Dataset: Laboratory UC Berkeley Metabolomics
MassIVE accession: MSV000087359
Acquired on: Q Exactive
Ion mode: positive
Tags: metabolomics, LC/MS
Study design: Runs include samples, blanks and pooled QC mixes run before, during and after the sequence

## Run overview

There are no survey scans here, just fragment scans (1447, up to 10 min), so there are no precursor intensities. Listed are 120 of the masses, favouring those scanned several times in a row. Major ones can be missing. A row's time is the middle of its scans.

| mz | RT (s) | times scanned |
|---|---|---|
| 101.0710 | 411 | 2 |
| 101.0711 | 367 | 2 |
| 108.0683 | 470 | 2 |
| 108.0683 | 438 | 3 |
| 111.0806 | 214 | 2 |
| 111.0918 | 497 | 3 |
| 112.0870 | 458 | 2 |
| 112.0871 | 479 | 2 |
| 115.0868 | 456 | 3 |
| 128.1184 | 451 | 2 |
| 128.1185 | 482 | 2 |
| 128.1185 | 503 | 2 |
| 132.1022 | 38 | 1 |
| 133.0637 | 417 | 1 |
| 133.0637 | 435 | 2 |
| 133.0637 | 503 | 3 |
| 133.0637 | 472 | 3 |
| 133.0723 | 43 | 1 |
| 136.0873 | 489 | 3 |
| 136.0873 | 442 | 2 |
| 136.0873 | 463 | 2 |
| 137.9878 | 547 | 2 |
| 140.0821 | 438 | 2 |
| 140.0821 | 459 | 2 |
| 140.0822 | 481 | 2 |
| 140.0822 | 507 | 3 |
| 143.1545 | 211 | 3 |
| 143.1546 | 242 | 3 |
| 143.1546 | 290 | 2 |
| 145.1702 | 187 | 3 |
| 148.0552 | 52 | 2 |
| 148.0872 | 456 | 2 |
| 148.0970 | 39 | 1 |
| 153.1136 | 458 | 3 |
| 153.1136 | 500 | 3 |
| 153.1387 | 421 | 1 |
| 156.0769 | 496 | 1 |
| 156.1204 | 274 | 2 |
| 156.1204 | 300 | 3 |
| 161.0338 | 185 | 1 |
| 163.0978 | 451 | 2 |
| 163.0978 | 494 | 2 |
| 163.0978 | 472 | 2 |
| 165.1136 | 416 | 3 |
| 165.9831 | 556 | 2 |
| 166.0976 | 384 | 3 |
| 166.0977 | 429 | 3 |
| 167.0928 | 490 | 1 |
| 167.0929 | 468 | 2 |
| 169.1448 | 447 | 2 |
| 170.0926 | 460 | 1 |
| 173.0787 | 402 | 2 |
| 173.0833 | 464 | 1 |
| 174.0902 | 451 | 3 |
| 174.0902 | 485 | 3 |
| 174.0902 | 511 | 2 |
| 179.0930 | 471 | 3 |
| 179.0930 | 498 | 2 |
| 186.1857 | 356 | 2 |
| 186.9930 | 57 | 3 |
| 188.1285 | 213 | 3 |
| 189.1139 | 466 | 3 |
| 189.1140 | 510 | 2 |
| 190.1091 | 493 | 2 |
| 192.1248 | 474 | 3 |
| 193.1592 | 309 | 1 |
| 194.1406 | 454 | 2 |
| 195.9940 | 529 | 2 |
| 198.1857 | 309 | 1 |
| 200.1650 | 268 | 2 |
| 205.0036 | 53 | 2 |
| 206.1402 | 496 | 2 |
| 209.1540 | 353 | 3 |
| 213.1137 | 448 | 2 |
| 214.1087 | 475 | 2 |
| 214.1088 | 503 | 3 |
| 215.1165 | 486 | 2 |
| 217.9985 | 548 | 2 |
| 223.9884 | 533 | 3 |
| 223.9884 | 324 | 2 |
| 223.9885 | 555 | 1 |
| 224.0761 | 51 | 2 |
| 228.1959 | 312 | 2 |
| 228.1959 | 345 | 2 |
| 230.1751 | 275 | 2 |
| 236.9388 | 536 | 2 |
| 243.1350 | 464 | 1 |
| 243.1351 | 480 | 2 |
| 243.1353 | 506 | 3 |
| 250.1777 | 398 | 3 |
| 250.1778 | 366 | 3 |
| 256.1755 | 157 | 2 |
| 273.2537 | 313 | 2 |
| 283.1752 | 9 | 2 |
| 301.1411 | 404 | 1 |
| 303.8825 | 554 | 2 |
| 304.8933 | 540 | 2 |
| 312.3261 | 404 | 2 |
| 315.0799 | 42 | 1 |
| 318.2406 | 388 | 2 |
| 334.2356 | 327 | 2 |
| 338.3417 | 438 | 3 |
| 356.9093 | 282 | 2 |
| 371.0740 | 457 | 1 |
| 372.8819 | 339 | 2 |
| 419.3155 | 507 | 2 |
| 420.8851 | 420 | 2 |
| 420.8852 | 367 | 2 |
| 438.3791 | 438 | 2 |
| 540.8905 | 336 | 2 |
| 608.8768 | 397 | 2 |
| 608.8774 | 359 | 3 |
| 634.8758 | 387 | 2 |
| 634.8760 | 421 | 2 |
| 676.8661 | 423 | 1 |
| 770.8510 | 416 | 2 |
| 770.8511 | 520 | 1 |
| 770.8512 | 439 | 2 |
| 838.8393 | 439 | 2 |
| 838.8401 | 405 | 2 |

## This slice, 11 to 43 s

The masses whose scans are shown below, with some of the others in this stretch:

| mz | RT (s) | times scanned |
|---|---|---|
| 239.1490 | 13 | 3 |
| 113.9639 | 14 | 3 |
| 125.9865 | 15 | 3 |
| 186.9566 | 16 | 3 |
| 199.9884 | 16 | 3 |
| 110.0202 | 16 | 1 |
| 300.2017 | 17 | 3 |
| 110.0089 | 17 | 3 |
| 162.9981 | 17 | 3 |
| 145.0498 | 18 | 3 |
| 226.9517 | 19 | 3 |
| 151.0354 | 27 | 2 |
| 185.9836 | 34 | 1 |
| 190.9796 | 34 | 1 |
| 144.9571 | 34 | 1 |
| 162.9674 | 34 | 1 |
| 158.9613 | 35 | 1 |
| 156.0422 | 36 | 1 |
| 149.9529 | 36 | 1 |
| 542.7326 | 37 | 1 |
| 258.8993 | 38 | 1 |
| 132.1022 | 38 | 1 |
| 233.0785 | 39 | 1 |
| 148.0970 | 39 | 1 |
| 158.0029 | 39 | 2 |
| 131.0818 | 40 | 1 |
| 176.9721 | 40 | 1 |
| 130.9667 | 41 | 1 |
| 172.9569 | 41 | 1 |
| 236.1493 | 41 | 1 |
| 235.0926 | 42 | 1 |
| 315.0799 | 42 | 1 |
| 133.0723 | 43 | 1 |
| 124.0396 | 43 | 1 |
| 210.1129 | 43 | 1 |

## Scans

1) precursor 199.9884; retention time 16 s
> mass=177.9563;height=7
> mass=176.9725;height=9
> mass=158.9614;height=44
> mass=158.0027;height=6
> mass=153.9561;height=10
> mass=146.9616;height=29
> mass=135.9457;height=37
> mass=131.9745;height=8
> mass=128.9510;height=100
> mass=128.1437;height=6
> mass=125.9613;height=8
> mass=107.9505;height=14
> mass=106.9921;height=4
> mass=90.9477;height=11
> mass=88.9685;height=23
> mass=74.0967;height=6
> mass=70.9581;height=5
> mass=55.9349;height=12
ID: Likely inorganic or metal-containing ion.

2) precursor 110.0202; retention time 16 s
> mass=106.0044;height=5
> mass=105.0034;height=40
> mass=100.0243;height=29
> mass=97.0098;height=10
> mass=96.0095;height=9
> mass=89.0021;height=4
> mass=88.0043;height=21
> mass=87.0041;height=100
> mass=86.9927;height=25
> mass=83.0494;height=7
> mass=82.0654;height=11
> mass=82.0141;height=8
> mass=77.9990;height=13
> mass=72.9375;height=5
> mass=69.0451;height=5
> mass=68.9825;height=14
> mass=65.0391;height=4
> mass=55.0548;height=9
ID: Likely inorganic or metal-containing ion.

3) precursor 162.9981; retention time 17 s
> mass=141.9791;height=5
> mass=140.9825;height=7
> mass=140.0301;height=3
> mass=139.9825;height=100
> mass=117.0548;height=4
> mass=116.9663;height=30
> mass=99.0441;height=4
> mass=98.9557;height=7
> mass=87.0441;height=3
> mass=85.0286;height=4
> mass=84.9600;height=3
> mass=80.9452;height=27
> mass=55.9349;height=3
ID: Likely inorganic or metal-containing ion.

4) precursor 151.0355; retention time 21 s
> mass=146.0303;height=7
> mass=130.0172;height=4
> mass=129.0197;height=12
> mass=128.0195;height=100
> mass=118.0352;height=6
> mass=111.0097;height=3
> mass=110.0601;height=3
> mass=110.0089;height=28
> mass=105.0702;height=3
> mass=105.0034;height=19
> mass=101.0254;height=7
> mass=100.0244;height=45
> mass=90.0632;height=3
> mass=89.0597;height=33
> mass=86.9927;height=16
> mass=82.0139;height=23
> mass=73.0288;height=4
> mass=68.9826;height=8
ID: Probably not a sample metabolite as such: magnesium adduct ion, MgC5H7N2O2+.

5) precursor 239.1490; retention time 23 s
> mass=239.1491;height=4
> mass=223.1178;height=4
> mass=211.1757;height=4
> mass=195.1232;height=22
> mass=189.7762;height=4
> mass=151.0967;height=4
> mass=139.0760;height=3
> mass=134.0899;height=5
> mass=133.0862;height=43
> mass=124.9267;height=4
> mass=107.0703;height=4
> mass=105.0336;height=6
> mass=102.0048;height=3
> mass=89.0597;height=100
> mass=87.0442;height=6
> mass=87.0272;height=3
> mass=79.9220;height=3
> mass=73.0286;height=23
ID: [M+H]+ of C10H22O6; best candidate, uncertain: pentaethylene glycol, OCCOCCOCCOCCOCCO.
Possible structures for C10H22O6 [M+H]+ (probability): pentaethylene glycol, OCCOCCOCCOCCOCCO: 0.68; something else: 0.32
Fragment ions: 239.1491 precursor; 195.1232 C8H19O5+; 151.0967 C6H15O4+; 133.0862 C6H13O3+; 107.0703 C4H11O3+; 105.0336 C7H5O+; 89.0597 C4H9O2+; 87.0442 C4H7O2+; 73.0286 C3H5O2+

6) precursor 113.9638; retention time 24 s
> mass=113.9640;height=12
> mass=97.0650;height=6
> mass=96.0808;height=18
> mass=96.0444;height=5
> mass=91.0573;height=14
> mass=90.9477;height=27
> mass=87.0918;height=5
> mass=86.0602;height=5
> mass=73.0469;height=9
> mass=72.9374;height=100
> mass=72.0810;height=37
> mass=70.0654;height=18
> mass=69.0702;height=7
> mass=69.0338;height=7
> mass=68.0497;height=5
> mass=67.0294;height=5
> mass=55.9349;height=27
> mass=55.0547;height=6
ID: Probably not a sample metabolite as such: iron adduct ion, FeC2H4NO+. This scan alone may not settle the call.

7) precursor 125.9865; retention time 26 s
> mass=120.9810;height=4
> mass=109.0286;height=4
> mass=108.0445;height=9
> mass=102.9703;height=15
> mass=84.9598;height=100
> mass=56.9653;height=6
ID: Probably not a sample metabolite as such: calcium adduct ion, CaC3H4NO2+.

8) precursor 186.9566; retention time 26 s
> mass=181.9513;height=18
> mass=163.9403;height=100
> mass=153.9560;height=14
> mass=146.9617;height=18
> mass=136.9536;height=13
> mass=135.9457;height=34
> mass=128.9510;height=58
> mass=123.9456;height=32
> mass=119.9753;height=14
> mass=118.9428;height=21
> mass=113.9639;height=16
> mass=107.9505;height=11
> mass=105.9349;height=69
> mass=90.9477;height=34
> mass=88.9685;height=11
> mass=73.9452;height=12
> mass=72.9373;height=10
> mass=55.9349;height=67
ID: Likely inorganic or metal-containing ion.

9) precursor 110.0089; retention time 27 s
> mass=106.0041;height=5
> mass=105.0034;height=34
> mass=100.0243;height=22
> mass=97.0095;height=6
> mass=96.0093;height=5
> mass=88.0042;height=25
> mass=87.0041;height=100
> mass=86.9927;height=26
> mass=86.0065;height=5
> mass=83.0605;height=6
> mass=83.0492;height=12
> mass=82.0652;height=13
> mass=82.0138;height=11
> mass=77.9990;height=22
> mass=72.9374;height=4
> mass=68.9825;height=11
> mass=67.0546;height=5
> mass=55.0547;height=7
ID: Probably not a sample metabolite as such: magnesium adduct ion, MgC3H4NO2+.

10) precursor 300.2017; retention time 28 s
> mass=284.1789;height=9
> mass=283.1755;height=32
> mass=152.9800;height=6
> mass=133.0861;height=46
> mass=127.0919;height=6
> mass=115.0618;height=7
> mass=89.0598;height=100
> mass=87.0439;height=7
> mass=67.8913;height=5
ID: Likely Hexaethylene glycol, OCCOCCOCCOCCOCCOCCO (C12H26O7, [M+NH4]+).
Possible structures for C12H26O7 [M+NH4]+ (probability): Hexaethylene glycol, OCCOCCOCCOCCOCCOCCO: 0.79; something else: 0.21
Fragment ions: 283.1755 C12H27O7+; 133.0861 C6H13O3+; 89.0598 C4H9O2+; 87.0439 C4H7O2+

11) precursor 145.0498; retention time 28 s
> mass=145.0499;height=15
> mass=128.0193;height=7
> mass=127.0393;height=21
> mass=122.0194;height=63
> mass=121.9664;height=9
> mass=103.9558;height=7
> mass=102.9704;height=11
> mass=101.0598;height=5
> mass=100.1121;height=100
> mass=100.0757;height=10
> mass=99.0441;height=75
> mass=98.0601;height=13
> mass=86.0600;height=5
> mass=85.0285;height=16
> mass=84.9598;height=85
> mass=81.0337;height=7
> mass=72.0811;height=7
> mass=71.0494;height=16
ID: The ion is C6H9O4+. Some main peaks are unassigned, so the spectrum may be mixed.

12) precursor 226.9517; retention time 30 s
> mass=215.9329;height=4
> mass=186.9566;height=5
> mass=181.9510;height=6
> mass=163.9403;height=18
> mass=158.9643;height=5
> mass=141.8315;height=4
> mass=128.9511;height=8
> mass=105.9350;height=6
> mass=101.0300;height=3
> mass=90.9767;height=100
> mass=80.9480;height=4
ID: Likely salt cluster ion.

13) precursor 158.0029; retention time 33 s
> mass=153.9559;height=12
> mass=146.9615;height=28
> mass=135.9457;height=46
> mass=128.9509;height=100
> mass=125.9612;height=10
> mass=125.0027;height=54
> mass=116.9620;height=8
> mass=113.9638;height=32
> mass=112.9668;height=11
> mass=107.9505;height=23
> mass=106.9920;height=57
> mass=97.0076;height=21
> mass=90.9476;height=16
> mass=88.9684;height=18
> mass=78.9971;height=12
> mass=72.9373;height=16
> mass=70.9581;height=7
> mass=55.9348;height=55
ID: Likely inorganic or metal-containing ion.

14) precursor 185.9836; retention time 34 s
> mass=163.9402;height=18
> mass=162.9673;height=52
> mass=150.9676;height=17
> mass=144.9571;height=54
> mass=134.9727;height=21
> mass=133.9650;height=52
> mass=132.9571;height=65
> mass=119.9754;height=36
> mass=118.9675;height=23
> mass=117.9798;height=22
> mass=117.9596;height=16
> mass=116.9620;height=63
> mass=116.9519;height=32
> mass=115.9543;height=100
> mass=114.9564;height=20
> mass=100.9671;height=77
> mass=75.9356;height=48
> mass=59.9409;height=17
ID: Likely inorganic or metal-containing ion.

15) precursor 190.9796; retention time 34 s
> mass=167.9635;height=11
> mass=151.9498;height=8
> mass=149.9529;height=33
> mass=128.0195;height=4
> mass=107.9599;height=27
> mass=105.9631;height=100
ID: Likely inorganic or metal-containing ion.

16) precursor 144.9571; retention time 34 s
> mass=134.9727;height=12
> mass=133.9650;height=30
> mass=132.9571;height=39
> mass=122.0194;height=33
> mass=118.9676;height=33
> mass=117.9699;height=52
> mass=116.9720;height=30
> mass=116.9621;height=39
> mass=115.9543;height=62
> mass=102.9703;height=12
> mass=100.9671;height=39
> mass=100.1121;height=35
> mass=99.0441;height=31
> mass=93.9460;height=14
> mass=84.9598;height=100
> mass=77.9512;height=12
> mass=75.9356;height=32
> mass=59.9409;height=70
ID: Likely inorganic or metal-containing ion.

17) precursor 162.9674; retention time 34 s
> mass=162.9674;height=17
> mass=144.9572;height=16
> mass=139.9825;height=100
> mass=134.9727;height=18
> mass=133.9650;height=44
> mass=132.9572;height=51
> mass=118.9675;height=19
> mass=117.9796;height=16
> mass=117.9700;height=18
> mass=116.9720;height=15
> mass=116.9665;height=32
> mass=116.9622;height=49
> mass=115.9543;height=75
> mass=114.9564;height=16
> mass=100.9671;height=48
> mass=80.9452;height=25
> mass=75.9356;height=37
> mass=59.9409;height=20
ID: Likely inorganic or metal-containing ion.

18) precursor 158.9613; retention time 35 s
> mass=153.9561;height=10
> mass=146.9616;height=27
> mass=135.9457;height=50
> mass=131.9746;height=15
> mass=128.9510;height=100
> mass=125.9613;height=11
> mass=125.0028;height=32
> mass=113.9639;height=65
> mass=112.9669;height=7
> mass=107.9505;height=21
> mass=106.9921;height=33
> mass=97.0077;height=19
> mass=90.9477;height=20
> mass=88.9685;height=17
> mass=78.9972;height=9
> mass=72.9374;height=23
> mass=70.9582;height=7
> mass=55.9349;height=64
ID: Likely salt cluster ion.

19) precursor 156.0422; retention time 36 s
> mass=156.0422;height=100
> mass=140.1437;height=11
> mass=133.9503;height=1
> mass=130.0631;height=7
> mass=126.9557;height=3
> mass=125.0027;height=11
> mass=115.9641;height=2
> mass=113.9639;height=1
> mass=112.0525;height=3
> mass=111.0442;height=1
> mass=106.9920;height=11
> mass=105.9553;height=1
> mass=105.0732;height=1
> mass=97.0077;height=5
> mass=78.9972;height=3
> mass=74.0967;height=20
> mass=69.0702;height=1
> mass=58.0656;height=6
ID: Losses from the precursor: CO2 to 112.0525, H3PO4 to 58.0656. Low-mass fragments fit 58.0656 C3H8N+.

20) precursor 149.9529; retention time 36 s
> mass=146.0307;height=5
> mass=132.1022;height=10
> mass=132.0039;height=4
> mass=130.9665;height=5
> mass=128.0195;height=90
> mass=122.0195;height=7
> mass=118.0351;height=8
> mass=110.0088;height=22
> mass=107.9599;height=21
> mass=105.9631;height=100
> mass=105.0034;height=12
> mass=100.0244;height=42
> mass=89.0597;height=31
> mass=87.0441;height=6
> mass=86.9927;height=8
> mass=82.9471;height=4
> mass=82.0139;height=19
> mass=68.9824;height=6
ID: Losses from the precursor: CO2 to 105.9631.

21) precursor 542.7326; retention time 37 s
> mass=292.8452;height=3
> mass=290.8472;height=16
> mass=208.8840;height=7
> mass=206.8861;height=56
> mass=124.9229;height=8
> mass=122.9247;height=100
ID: Likely inorganic or metal-containing ion. This scan alone may not settle the call.

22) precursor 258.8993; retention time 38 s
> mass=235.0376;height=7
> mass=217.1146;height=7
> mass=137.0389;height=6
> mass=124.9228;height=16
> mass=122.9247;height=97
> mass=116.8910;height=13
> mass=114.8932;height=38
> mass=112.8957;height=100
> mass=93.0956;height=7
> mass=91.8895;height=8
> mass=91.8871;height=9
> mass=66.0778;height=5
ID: Likely inorganic or metal-containing ion.

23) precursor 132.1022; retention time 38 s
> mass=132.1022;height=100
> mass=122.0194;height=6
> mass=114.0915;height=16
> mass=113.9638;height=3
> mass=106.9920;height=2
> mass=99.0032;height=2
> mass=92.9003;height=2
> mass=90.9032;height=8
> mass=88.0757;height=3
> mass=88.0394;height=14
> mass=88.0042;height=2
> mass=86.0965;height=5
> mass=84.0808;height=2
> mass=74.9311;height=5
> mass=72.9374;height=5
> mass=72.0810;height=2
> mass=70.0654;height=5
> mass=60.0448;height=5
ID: Ion C6H14NO2+, likely [M+H]+ of C6H13NO2; structure open.
Fragment ions: 132.1022 precursor; 114.0915 C6H12NO+; 88.0757 C4H10NO+; 88.0394 C3H6NO2+; 86.0965 C5H12N+; 84.0808 C5H10N+; 72.0810 C4H10N+; 70.0654 C4H8N+; 60.0448 C2H6NO+

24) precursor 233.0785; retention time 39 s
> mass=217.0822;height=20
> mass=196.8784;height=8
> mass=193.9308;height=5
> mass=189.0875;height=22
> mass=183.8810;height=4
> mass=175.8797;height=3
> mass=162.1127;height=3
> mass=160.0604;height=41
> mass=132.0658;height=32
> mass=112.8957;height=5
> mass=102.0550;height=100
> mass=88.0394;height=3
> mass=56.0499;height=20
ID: Low-mass fragments fit 132.0658 C5H10NO3+, 102.0550 C4H8NO2+, 56.0499 C3H6N+.

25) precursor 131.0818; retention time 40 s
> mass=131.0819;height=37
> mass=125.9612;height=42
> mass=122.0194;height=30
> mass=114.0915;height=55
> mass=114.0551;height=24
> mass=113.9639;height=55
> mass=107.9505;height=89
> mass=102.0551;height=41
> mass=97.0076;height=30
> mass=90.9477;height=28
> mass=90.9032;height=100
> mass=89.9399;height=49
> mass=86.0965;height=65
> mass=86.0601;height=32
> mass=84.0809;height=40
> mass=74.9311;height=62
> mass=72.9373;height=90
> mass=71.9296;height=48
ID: Tentative composition C5H11N2O2+. Possibly formed in the source. Some main peaks are unassigned, so the spectrum may be mixed.

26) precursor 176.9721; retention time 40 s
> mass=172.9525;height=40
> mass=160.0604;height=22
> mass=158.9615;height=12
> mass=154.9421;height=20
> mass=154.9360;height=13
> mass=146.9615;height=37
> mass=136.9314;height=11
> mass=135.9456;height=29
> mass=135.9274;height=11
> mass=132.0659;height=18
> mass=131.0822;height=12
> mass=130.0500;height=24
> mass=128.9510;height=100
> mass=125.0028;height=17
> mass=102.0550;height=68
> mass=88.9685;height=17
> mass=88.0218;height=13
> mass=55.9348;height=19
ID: Likely inorganic or metal-containing ion.

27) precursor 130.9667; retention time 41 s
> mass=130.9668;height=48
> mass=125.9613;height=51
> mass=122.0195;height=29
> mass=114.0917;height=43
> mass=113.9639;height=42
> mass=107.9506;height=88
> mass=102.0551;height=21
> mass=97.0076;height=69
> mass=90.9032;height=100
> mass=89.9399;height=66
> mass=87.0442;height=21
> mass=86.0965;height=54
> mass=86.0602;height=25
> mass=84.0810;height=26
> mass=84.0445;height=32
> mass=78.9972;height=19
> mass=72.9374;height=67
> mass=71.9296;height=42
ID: Probably not a sample metabolite as such: iron adduct ion, FeC2H5NO2+.

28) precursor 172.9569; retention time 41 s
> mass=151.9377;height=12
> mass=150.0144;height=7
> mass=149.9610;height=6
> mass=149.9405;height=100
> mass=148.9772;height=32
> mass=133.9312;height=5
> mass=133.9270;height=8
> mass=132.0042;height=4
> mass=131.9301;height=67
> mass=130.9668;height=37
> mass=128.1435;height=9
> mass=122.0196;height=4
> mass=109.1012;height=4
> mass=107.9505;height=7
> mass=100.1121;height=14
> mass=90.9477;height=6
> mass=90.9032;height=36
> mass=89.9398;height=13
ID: Likely inorganic or metal-containing ion.

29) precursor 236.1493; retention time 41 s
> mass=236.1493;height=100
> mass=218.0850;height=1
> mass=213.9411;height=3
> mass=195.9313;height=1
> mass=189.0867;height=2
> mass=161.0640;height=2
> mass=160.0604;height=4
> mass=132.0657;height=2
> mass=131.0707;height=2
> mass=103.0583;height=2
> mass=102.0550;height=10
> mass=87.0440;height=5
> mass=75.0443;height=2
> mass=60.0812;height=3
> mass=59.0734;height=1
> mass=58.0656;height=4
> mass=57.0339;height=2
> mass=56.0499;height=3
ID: Tentative composition C10H22NO5+.
Fragment ions: 236.1493 precursor; 132.0657 C5H10NO3+; 131.0707 C6H11O3+; 102.0550 C4H8NO2+; 87.0440 C4H7O2+; 75.0443 C3H7O2+; 60.0812 C3H10N+; 58.0656 C3H8N+; 57.0339 C3H5O+; 56.0499 C3H6N+

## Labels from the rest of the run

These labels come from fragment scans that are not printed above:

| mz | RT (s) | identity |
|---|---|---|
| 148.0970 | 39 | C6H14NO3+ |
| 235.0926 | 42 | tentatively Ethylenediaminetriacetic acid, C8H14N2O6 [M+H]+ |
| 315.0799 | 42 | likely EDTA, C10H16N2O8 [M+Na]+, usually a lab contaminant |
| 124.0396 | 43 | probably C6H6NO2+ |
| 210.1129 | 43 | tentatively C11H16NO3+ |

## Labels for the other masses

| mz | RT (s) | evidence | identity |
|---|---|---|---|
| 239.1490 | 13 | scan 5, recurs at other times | tentatively pentaethylene glycol, C10H22O6 [M+H]+, usually a lab contaminant (perhaps background, or a peak's tail) |
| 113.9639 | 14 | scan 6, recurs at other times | probably an iron adduct ion (perhaps background, or a peak's tail) |
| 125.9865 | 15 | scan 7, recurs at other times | probably a calcium adduct ion (perhaps background, or a peak's tail) |
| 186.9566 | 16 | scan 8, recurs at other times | probably an inorganic or metal-containing ion (perhaps background, or a peak's tail) |
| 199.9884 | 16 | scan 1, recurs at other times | probably an inorganic or metal-containing ion (perhaps background, or a peak's tail) |
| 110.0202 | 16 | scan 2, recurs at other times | probably an inorganic or metal-containing ion (perhaps background, or a peak's tail) |
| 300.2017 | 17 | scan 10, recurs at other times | likely Hexaethylene glycol, C12H26O7 [M+NH4]+, usually a lab contaminant (perhaps background, or a peak's tail) |
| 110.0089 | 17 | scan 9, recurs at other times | probably a magnesium adduct ion (perhaps background, or a peak's tail) |
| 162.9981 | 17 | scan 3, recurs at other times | probably an inorganic or metal-containing ion (perhaps background, or a peak's tail) |
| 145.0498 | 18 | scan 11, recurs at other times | probably C6H9O4+ (the spectrum may be mixed) (perhaps background, or a peak's tail) |
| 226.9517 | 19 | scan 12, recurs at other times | probably a salt cluster ion (perhaps background, or a peak's tail) |
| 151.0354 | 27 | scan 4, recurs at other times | probably a magnesium adduct ion (perhaps background, or a peak's tail) |
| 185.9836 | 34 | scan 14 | probably an inorganic or metal-containing ion |
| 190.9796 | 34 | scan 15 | probably an inorganic or metal-containing ion |
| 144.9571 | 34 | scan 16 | probably an inorganic or metal-containing ion |
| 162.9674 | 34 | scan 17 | probably an inorganic or metal-containing ion |
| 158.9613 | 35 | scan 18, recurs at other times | probably a salt cluster ion (perhaps background, or a peak's tail) |
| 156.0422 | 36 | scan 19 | unlabelled |
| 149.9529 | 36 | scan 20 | unlabelled |
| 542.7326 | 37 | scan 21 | probably an inorganic or metal-containing ion |
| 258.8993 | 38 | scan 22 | probably an inorganic or metal-containing ion |
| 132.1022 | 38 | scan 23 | probably C6H13NO2 [M+H]+ |
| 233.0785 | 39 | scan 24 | unlabelled |
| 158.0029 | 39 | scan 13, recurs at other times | probably an inorganic or metal-containing ion (perhaps background, or a peak's tail) |
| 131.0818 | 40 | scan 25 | tentatively C5H11N2O2+ (the spectrum may be mixed) |
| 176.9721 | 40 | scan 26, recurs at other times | probably an inorganic or metal-containing ion (perhaps background, or a peak's tail) |
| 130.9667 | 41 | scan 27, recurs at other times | probably an iron adduct ion (perhaps background, or a peak's tail) |
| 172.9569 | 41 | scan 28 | probably an inorganic or metal-containing ion |
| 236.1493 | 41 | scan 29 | tentatively C10H22NO5+ |
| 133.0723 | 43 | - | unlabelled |